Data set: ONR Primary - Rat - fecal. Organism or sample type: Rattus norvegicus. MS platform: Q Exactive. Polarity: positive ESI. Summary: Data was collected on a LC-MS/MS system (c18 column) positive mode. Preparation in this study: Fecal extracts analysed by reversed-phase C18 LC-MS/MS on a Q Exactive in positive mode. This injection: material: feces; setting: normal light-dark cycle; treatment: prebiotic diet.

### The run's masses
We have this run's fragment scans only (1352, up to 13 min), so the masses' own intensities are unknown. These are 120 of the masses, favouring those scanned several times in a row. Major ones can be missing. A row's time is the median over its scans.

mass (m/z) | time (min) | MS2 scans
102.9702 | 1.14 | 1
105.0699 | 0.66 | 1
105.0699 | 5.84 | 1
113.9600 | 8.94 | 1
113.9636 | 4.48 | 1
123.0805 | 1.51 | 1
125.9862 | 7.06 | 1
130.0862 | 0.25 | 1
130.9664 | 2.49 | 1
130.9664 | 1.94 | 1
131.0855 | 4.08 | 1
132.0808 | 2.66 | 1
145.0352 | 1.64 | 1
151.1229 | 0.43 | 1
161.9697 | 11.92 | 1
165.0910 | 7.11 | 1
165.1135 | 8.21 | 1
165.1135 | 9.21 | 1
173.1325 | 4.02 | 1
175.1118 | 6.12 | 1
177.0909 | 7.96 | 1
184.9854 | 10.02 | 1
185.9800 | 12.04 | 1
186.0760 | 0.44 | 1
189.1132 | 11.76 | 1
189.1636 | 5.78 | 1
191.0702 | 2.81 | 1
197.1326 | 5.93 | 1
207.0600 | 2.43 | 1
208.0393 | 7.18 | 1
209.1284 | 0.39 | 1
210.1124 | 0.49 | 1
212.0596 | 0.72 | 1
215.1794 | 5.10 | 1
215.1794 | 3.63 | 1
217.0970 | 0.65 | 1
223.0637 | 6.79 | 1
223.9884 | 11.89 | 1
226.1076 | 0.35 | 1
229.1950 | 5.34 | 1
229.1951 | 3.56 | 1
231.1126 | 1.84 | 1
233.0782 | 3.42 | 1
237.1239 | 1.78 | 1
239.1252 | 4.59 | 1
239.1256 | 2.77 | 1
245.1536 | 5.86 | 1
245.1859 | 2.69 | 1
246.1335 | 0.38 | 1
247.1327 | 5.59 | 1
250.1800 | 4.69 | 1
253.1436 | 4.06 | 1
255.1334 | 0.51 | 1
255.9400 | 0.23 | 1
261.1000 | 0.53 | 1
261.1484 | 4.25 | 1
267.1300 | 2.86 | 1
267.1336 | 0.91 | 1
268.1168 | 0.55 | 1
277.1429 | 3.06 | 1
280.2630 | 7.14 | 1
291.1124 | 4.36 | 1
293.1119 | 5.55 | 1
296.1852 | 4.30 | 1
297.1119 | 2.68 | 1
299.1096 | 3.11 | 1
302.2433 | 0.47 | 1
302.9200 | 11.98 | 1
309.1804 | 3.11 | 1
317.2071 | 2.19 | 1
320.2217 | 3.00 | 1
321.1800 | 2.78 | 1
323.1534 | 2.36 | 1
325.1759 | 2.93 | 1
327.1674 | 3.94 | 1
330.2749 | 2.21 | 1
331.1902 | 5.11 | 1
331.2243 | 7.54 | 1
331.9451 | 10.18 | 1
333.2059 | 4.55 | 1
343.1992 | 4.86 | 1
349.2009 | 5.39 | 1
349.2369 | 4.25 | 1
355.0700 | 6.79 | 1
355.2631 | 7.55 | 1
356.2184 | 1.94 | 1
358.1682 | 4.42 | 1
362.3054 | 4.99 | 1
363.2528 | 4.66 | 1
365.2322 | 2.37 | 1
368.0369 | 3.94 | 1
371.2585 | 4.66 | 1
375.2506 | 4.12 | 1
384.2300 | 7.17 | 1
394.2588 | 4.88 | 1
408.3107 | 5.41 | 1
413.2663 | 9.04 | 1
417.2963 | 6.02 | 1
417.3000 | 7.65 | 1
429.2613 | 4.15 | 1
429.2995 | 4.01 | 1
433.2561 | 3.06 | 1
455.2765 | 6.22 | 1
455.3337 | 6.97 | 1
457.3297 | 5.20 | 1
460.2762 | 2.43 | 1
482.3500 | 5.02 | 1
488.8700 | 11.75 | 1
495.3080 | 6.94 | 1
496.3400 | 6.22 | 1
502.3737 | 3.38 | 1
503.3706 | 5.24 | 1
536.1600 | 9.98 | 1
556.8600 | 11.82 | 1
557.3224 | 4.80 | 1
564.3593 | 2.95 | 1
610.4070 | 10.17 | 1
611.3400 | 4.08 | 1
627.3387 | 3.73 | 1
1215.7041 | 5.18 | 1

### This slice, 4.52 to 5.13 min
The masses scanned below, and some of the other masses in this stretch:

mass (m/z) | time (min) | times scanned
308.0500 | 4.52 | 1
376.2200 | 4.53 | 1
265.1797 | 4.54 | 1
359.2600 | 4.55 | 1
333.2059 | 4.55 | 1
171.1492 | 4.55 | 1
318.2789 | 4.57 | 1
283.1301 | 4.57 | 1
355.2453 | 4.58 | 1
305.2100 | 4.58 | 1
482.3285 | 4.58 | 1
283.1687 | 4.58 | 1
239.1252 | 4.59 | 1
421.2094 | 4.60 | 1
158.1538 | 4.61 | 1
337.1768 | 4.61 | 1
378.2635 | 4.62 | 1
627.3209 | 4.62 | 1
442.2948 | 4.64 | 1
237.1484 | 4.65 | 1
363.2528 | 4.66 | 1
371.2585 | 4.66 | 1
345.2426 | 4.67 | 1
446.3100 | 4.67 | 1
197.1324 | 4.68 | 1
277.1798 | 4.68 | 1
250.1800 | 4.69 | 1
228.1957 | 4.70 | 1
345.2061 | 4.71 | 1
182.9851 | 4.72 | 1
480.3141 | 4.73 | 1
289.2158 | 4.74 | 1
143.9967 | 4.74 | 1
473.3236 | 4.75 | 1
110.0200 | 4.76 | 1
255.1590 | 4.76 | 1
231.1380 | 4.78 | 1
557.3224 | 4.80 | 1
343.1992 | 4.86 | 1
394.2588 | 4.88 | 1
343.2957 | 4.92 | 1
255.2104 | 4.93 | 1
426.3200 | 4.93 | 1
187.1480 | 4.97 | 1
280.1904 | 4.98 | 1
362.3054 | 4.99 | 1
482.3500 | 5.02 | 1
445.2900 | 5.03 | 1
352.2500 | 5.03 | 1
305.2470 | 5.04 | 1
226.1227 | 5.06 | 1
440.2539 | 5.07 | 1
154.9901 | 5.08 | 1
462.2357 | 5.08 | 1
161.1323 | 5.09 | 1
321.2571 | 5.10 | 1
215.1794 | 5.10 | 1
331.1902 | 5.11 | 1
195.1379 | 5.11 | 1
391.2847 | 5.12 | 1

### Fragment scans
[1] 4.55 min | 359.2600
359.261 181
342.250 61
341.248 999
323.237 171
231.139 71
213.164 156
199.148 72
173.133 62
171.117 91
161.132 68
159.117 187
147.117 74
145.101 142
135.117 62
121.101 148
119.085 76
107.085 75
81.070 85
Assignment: [M+H-2H2O]+ of C23H38O5, probably Norcholic acid, CC(CC(=O)O)C1CCC2C3C(O)CC4CC(O)CCC4(C)C3CC(O)C12C. Confidence 0.77.
Annotated peaks: m/z 81.070 C6H9+; m/z 107.085 C8H11+; m/z 119.085 C9H11+; m/z 121.101 C9H13+; m/z 135.117 C10H15+; m/z 145.101 C11H13+; m/z 147.117 C11H15+; m/z 159.117 C12H15+; m/z 161.132 C12H17+; m/z 171.117 C13H15+; m/z 173.133 C13H17+; m/z 199.148 C15H19+; m/z 213.164 C16H21+; m/z 231.139 C15H19O2+; m/z 323.237 C23H31O+; m/z 341.248 C23H33O2+; m/z 359.261 C23H35O3+ precursor
Candidates for C23H38O5 [M+H-2H2O]+, with the chance of each: Norcholic acid, CC(CC(=O)O)C1CCC2C3C(O)CC4CC(O)CCC4(C)C3CC(O)C12C 0.77; Noravicholic acid, CC(CC(=O)O)C1C(O)CC2C3C(O)CC4CC(O)CCC4(C)C3CCC21C 0.05; other 0.18

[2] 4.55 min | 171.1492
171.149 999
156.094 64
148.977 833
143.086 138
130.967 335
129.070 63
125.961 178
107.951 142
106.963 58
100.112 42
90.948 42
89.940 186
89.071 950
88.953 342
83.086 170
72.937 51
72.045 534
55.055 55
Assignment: The ion is C9H19N2O+.

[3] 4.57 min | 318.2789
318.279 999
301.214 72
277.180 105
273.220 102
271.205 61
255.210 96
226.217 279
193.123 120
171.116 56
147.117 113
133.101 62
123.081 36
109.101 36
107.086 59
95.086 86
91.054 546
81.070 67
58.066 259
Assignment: Ion C21H36NO+, likely [M]+ of C21H36NO; structure open. This scan alone may not settle the call. Confidence 0.88.
Annotated peaks: m/z 58.066 C3H8N+; m/z 81.070 C6H9+; m/z 91.054 C7H7+; m/z 95.086 C7H11+; m/z 107.086 C8H11+; m/z 109.101 C8H13+; m/z 123.081 C8H11O+; m/z 133.101 C10H13+; m/z 147.117 C11H15+; m/z 171.116 C13H15+; m/z 226.217 C14H28NO+; m/z 255.210 C19H27+; m/z 318.279 C21H36NO+ precursor
Candidates for C21H36NO [M]+, with the chance of each: CC(=O)CCCCCCCCCC[N+](C)(C)Cc1ccccc1 (in silico) 0.21; other 0.79

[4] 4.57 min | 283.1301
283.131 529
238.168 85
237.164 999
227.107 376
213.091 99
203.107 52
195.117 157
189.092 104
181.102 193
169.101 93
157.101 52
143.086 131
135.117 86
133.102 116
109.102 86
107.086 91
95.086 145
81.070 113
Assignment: Ion formula probably C16H20NaO3+. Confidence 0.54.
Annotated peaks: m/z 81.070 C6H9+; m/z 95.086 C7H11+; m/z 107.086 C8H11+; m/z 109.102 C8H13+; m/z 133.102 C10H13+; m/z 135.117 C10H15+; m/z 143.086 C11H11+; m/z 157.101 C12H13+; m/z 169.101 C13H13+; m/z 181.102 C14H13+; m/z 189.092 C12H13O2+; m/z 195.117 C15H15+; m/z 203.107 C13H15O2+; m/z 213.091 C14H13O2+; m/z 227.107 C15H15O2+; m/z 283.131 C16H20NaO3+ precursor

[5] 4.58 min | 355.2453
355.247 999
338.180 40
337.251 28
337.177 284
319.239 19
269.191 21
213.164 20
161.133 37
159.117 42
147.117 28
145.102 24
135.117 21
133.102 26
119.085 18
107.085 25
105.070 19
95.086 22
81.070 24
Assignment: Low-mass fragments fit 161.133 C12H17+, 159.117 C12H15+, 147.117 C11H15+, 145.102 C11H13+, 135.117 C10H15+, 133.102 C10H13+, 119.085 C9H11+, 107.085 C8H11+, 105.070 C8H9+, 95.086 C7H11+, 81.070 C6H9+. Formula: undetermined. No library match.

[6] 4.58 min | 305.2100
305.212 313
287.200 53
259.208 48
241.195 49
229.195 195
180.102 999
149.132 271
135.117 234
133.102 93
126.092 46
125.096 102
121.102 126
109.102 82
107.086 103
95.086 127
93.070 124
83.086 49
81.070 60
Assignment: The ion is C19H29O3+. Confidence 1.00.
Annotated peaks: m/z 81.070 C6H9+; m/z 83.086 C6H11+; m/z 93.070 C7H9+; m/z 95.086 C7H11+; m/z 107.086 C8H11+; m/z 109.102 C8H13+; m/z 121.102 C9H13+; m/z 125.096 C8H13O+; m/z 133.102 C10H13+; m/z 135.117 C10H15+; m/z 149.132 C11H17+; m/z 229.195 C17H25+; m/z 241.195 C18H25+; m/z 287.200 C19H27O2+; m/z 305.212 C19H29O3+ precursor

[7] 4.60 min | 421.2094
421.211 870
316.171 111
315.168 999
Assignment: Ion C23H30N2NaO4+, likely [M+Na]+ of C23H30N2O4; structure open. Confidence 0.75.
Annotated peaks: m/z 315.168 C16H24N2NaO3+; m/z 421.211 C23H30N2NaO4+ precursor

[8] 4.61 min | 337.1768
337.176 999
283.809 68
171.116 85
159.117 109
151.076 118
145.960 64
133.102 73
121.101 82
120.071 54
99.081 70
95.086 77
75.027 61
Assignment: Ion formula probably C20H26NaO3+. Confidence 0.63.
Annotated peaks: m/z 95.086 C7H11+; m/z 99.081 C6H11O+; m/z 121.101 C9H13+; m/z 133.102 C10H13+; m/z 151.076 C9H11O2+; m/z 159.117 C12H15+; m/z 337.176 C20H26NaO3+ precursor

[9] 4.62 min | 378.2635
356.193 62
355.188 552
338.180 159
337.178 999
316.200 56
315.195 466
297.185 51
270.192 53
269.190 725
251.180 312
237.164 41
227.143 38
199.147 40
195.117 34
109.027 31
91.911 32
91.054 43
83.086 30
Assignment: Ion C22H36NO4+, likely [M+NH4]+ of C22H32O4; structure open.

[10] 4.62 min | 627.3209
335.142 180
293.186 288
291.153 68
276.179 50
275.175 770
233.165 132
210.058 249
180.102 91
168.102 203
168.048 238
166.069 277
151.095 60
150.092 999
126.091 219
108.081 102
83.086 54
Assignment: Ion formula probably C33H47N4O6S+. Confidence 0.81.
Annotated peaks: m/z 83.086 C6H11+; m/z 108.081 C7H10N+; m/z 126.091 C7H12NO+; m/z 150.092 C9H12NO+; m/z 166.069 C9H12NS+; m/z 168.048 C8H10NOS+; m/z 168.102 C9H14NO2+; m/z 180.102 C10H14NO2+; m/z 210.058 C10H12NO2S+; m/z 233.165 C14H21N2O+; m/z 275.175 C16H23N2O2+; m/z 291.153 C16H23N2OS+; m/z 293.186 C16H25N2O3+

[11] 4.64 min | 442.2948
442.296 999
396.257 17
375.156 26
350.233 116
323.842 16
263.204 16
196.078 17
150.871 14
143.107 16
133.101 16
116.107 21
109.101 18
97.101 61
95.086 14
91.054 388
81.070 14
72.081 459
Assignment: Ion formula probably C27H40NO4+. Confidence 0.74.
Annotated peaks: m/z 72.081 C4H10N+; m/z 91.054 C7H7+; m/z 97.101 C7H13+; m/z 116.107 C6H14NO+; m/z 350.233 C20H32NO4+; m/z 442.296 C27H40NO4+ precursor
Candidates for C27H40NO4 [M]+, with the chance of each: CC(C)(CC(C)(C)c1ccc(OCCOCC[N+](C)(C)Cc2ccccc2)cc1)C(=O)O (in silico) 0.12; other 0.88

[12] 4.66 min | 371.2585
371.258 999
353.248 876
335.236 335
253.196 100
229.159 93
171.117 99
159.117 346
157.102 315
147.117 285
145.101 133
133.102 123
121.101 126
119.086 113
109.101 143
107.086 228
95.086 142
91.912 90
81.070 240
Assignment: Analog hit: Deoxycholic acid | CC(CCC(=O)O)C1CCC2C3CCC4CC(O)CCC4(C)C3CC(O)C12C | [M+H-H2O]+ | delta -4.0313 | -H4. (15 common, 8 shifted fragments) That gives C24H35O3+. The link is tentative.
Annotated peaks: m/z 81.070 C6H9+; m/z 95.086 C7H11+; m/z 107.086 C8H11+; m/z 109.101 C8H13+; m/z 119.086 C9H11+; m/z 121.101 C9H13+; m/z 133.102 C10H13+; m/z 145.101 C11H13+; m/z 147.117 C11H15+; m/z 157.102 C12H13+; m/z 159.117 C12H15+; m/z 171.117 C13H15+; m/z 335.236 C24H31O+; m/z 353.248 C24H33O2+; m/z 371.258 C24H35O3+ precursor

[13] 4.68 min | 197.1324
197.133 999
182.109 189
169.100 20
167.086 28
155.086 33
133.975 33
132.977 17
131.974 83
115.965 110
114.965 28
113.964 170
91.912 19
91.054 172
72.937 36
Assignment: Ion formula probably C15H17+. This scan alone may not settle the call.

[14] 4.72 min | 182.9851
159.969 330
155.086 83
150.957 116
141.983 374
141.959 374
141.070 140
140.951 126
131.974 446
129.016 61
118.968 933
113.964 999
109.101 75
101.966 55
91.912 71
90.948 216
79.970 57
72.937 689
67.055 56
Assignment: Reads as inorganic or metal-containing ion. Confidence 0.80.

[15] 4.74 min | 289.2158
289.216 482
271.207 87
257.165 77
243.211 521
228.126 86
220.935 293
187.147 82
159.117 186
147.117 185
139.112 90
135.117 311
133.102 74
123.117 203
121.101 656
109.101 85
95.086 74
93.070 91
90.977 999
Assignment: The ion is C19H29O2+. Confidence 1.00.
Annotated peaks: m/z 93.070 C7H9+; m/z 95.086 C7H11+; m/z 109.101 C8H13+; m/z 121.101 C9H13+; m/z 123.117 C9H15+; m/z 133.102 C10H13+; m/z 135.117 C10H15+; m/z 139.112 C9H15O+; m/z 147.117 C11H15+; m/z 159.117 C12H15+; m/z 187.147 C14H19+; m/z 243.211 C18H27+; m/z 271.207 C19H27O+; m/z 289.216 C19H29O2+ precursor

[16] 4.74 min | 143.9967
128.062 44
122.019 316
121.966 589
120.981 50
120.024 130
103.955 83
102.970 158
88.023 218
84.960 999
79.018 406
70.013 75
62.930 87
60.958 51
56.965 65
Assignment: Reads as inorganic or metal-containing ion. This scan alone may not settle the call. Confidence 0.78.

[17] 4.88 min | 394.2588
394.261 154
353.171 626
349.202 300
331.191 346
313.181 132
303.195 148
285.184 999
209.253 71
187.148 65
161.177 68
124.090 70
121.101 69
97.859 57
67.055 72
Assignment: Ion C22H36NO5+, likely [M+NH4]+ of C22H32O5; structure open. Confidence 0.97.
Annotated peaks: m/z 67.055 C5H7+; m/z 121.101 C9H13+; m/z 187.148 C14H19+; m/z 285.184 C19H25O2+; m/z 303.195 C19H27O3+; m/z 313.181 C20H25O3+; m/z 331.191 C20H27O4+; m/z 349.202 C20H29O5+; m/z 394.261 C22H36NO5+ precursor
Candidates for C22H32O5 [M+NH4]+, with the chance of each: CCOC1C=C(CCC2(C)C(C)CCC3(C)C(C(=O)O)=CCCC32)C(=O)O1 0.07; CCOC1OC(=O)C2=C1C1(C)CCC3C(C)(C(=O)O)CCCC3(C)C1CC2 (in silico) 0.04; CCOC12CC3C(CCC4C(C)(C(=O)O)CCCC34C)C(C)C1=CC(=O)O2 (in silico) 0.03; other 0.86

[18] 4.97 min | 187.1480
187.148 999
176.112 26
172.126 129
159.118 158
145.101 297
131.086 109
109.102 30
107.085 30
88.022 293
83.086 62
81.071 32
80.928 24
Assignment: The ion is C14H19+. Confidence 1.00.
Annotated peaks: m/z 81.071 C6H9+; m/z 83.086 C6H11+; m/z 107.085 C8H11+; m/z 109.102 C8H13+; m/z 131.086 C10H11+; m/z 145.101 C11H13+; m/z 159.118 C12H15+; m/z 172.126 C13H16+•; m/z 187.148 C14H19+ precursor

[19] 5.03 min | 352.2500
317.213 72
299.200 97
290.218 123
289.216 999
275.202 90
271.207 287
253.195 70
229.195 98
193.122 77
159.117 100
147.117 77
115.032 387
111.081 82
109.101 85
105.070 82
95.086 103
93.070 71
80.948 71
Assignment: Low-mass fragments fit 159.117 C12H15+, 147.117 C11H15+, 111.081 C7H11O+, 109.101 C8H13+, 105.070 C8H9+, 95.086 C7H11+, 93.070 C7H9+. Formula: undetermined. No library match.

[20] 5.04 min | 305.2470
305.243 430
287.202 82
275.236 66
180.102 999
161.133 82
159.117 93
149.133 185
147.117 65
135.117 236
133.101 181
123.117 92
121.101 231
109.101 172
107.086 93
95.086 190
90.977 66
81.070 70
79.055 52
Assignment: The ion is C20H33O2+. Confidence 0.94.
Annotated peaks: m/z 79.055 C6H7+; m/z 81.070 C6H9+; m/z 95.086 C7H11+; m/z 107.086 C8H11+; m/z 109.101 C8H13+; m/z 121.101 C9H13+; m/z 123.117 C9H15+; m/z 133.101 C10H13+; m/z 135.117 C10H15+; m/z 147.117 C11H15+; m/z 149.133 C11H17+; m/z 159.117 C12H15+; m/z 161.133 C12H17+; m/z 275.236 C19H31O+
Candidates for C20H32O2 [M+H]+, with the chance of each: Methandriol, CC12CCC(O)CC1=CCC1C2CCC2(C)C1CCC2(C)O 0.12; CC12CCCC1C1CCC3CC(C(=O)O)CCC3(C)C1CC2 0.04; CC12CCCC1C1CCC3CC(OC=O)CCC3(C)C1CC2 0.04; other 0.80

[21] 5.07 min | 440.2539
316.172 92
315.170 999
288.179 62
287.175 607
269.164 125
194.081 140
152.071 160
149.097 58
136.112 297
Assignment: Ion formula probably C25H34N3O4+. This spectrum alone may not be enough to confirm it. Confidence 0.59.
Annotated peaks: m/z 136.112 C9H14N+; m/z 149.097 C10H13O+; m/z 152.071 C8H10NO2+; m/z 194.081 C10H12NO3+; m/z 269.164 C17H21N2O+; m/z 287.175 C17H23N2O2+; m/z 315.170 C18H23N2O3+

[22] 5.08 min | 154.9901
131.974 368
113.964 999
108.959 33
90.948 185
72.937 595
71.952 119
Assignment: Reads as inorganic or metal-containing ion. Confidence 0.80.

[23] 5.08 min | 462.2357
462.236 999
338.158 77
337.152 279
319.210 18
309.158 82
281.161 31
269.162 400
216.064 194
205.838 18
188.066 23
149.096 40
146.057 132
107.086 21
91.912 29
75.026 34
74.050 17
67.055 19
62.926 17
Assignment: Low-mass fragments fit 149.096 C10H13O+, 107.086 C8H11+. Formula: undetermined. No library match.

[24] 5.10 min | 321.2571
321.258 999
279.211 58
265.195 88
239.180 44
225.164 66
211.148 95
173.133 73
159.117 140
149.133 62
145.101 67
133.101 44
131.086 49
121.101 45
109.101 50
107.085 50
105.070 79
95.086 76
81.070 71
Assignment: Ion formula probably C24H33+. This scan alone may not settle the call. Confidence 0.85.
Annotated peaks: m/z 81.070 C6H9+; m/z 95.086 C7H11+; m/z 105.070 C8H9+; m/z 107.085 C8H11+; m/z 109.101 C8H13+; m/z 121.101 C9H13+; m/z 131.086 C10H11+; m/z 133.101 C10H13+; m/z 145.101 C11H13+; m/z 149.133 C11H17+; m/z 159.117 C12H15+; m/z 173.133 C13H17+; m/z 211.148 C16H19+; m/z 225.164 C17H21+; m/z 239.180 C18H23+; m/z 265.195 C20H25+; m/z 279.211 C21H27+; m/z 321.258 C24H33+ precursor
Candidates for C24H36O2 [M+H-2H2O]+, with the chance of each: CC12CCC(O)CC1=CC(O)C1C2CCC2(C)C(C3=CCCC3)CCC12 0.26; CC#CC(C)(O)C1CCC2C3CC=C4CC(O)CCC4(C)C3CCC21C 0.05; CC12CCC(C3=CCCC3)CC1=CC(O)C1C2CCC2(C)C(O)CCC12 0.05; C=CCC1(O)CC2C3CC=C4CC(O)CCC4(C)C3CCC2(C)C1=CC 0.03; other 0.61

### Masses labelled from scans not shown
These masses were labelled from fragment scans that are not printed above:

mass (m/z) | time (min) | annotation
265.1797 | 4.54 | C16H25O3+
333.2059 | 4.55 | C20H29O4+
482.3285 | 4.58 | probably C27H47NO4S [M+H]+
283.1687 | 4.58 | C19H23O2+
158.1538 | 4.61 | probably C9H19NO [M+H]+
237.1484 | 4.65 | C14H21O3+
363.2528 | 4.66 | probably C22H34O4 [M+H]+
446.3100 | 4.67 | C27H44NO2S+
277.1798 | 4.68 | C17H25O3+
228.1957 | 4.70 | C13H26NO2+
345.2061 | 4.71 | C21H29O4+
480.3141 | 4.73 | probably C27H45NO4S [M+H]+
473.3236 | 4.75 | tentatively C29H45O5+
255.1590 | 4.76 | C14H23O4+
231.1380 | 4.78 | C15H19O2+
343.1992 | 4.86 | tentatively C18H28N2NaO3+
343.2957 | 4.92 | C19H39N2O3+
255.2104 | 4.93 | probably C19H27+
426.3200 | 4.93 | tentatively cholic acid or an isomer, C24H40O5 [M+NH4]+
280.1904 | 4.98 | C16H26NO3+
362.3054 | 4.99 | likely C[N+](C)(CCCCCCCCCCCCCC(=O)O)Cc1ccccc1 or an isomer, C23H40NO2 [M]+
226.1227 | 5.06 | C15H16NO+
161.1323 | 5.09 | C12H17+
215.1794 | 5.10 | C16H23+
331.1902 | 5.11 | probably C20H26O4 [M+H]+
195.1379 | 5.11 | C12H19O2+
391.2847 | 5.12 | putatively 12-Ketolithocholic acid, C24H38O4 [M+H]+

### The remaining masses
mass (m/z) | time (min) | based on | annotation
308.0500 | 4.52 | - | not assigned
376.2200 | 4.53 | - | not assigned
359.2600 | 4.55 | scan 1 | likely Norcholic acid, C23H38O5 [M+H-2H2O]+
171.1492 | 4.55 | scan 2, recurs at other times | probably C9H19N2O+ (perhaps background, or a peak's tail)
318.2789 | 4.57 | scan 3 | probably C21H36NO [M]+
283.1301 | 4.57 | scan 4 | tentatively C16H20NaO3+
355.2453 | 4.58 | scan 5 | not assigned
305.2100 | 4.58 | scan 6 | C19H29O3+
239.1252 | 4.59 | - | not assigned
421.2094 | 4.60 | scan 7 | probably C23H30N2O4 [M+Na]+
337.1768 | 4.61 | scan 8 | tentatively C20H26NaO3+
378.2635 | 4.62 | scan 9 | probably C22H32O4 [M+NH4]+
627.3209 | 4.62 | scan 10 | tentatively C33H47N4O6S+
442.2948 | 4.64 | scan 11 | tentatively C27H40NO4+
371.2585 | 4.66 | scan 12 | C24H35O3+
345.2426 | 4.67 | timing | probably [M+H-H2O]+ of the molecule that gives 363.2528 (C22H34O4)
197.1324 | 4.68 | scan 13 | tentatively C15H17+
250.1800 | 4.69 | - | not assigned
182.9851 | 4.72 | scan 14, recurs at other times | probably an inorganic or metal-containing ion (perhaps background, or a peak's tail)
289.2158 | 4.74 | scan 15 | C19H29O2+
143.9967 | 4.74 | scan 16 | probably an inorganic or metal-containing ion
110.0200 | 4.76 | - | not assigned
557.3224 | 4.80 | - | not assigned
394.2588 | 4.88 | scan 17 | probably C22H32O5 [M+NH4]+
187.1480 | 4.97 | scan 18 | C14H19+
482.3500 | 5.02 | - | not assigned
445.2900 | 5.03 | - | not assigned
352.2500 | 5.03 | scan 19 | not assigned
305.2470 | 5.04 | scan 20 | C20H33O2+
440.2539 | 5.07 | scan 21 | tentatively C25H34N3O4+
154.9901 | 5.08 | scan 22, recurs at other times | probably an inorganic or metal-containing ion (perhaps background, or a peak's tail)
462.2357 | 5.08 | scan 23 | not assigned
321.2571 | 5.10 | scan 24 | tentatively C24H33+

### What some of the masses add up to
- At 4.66 min, 2 masses probably come from one molecule, C22H34O4: 363.2528 [M+H]+ and 345.2426 [M+H-H2O]+.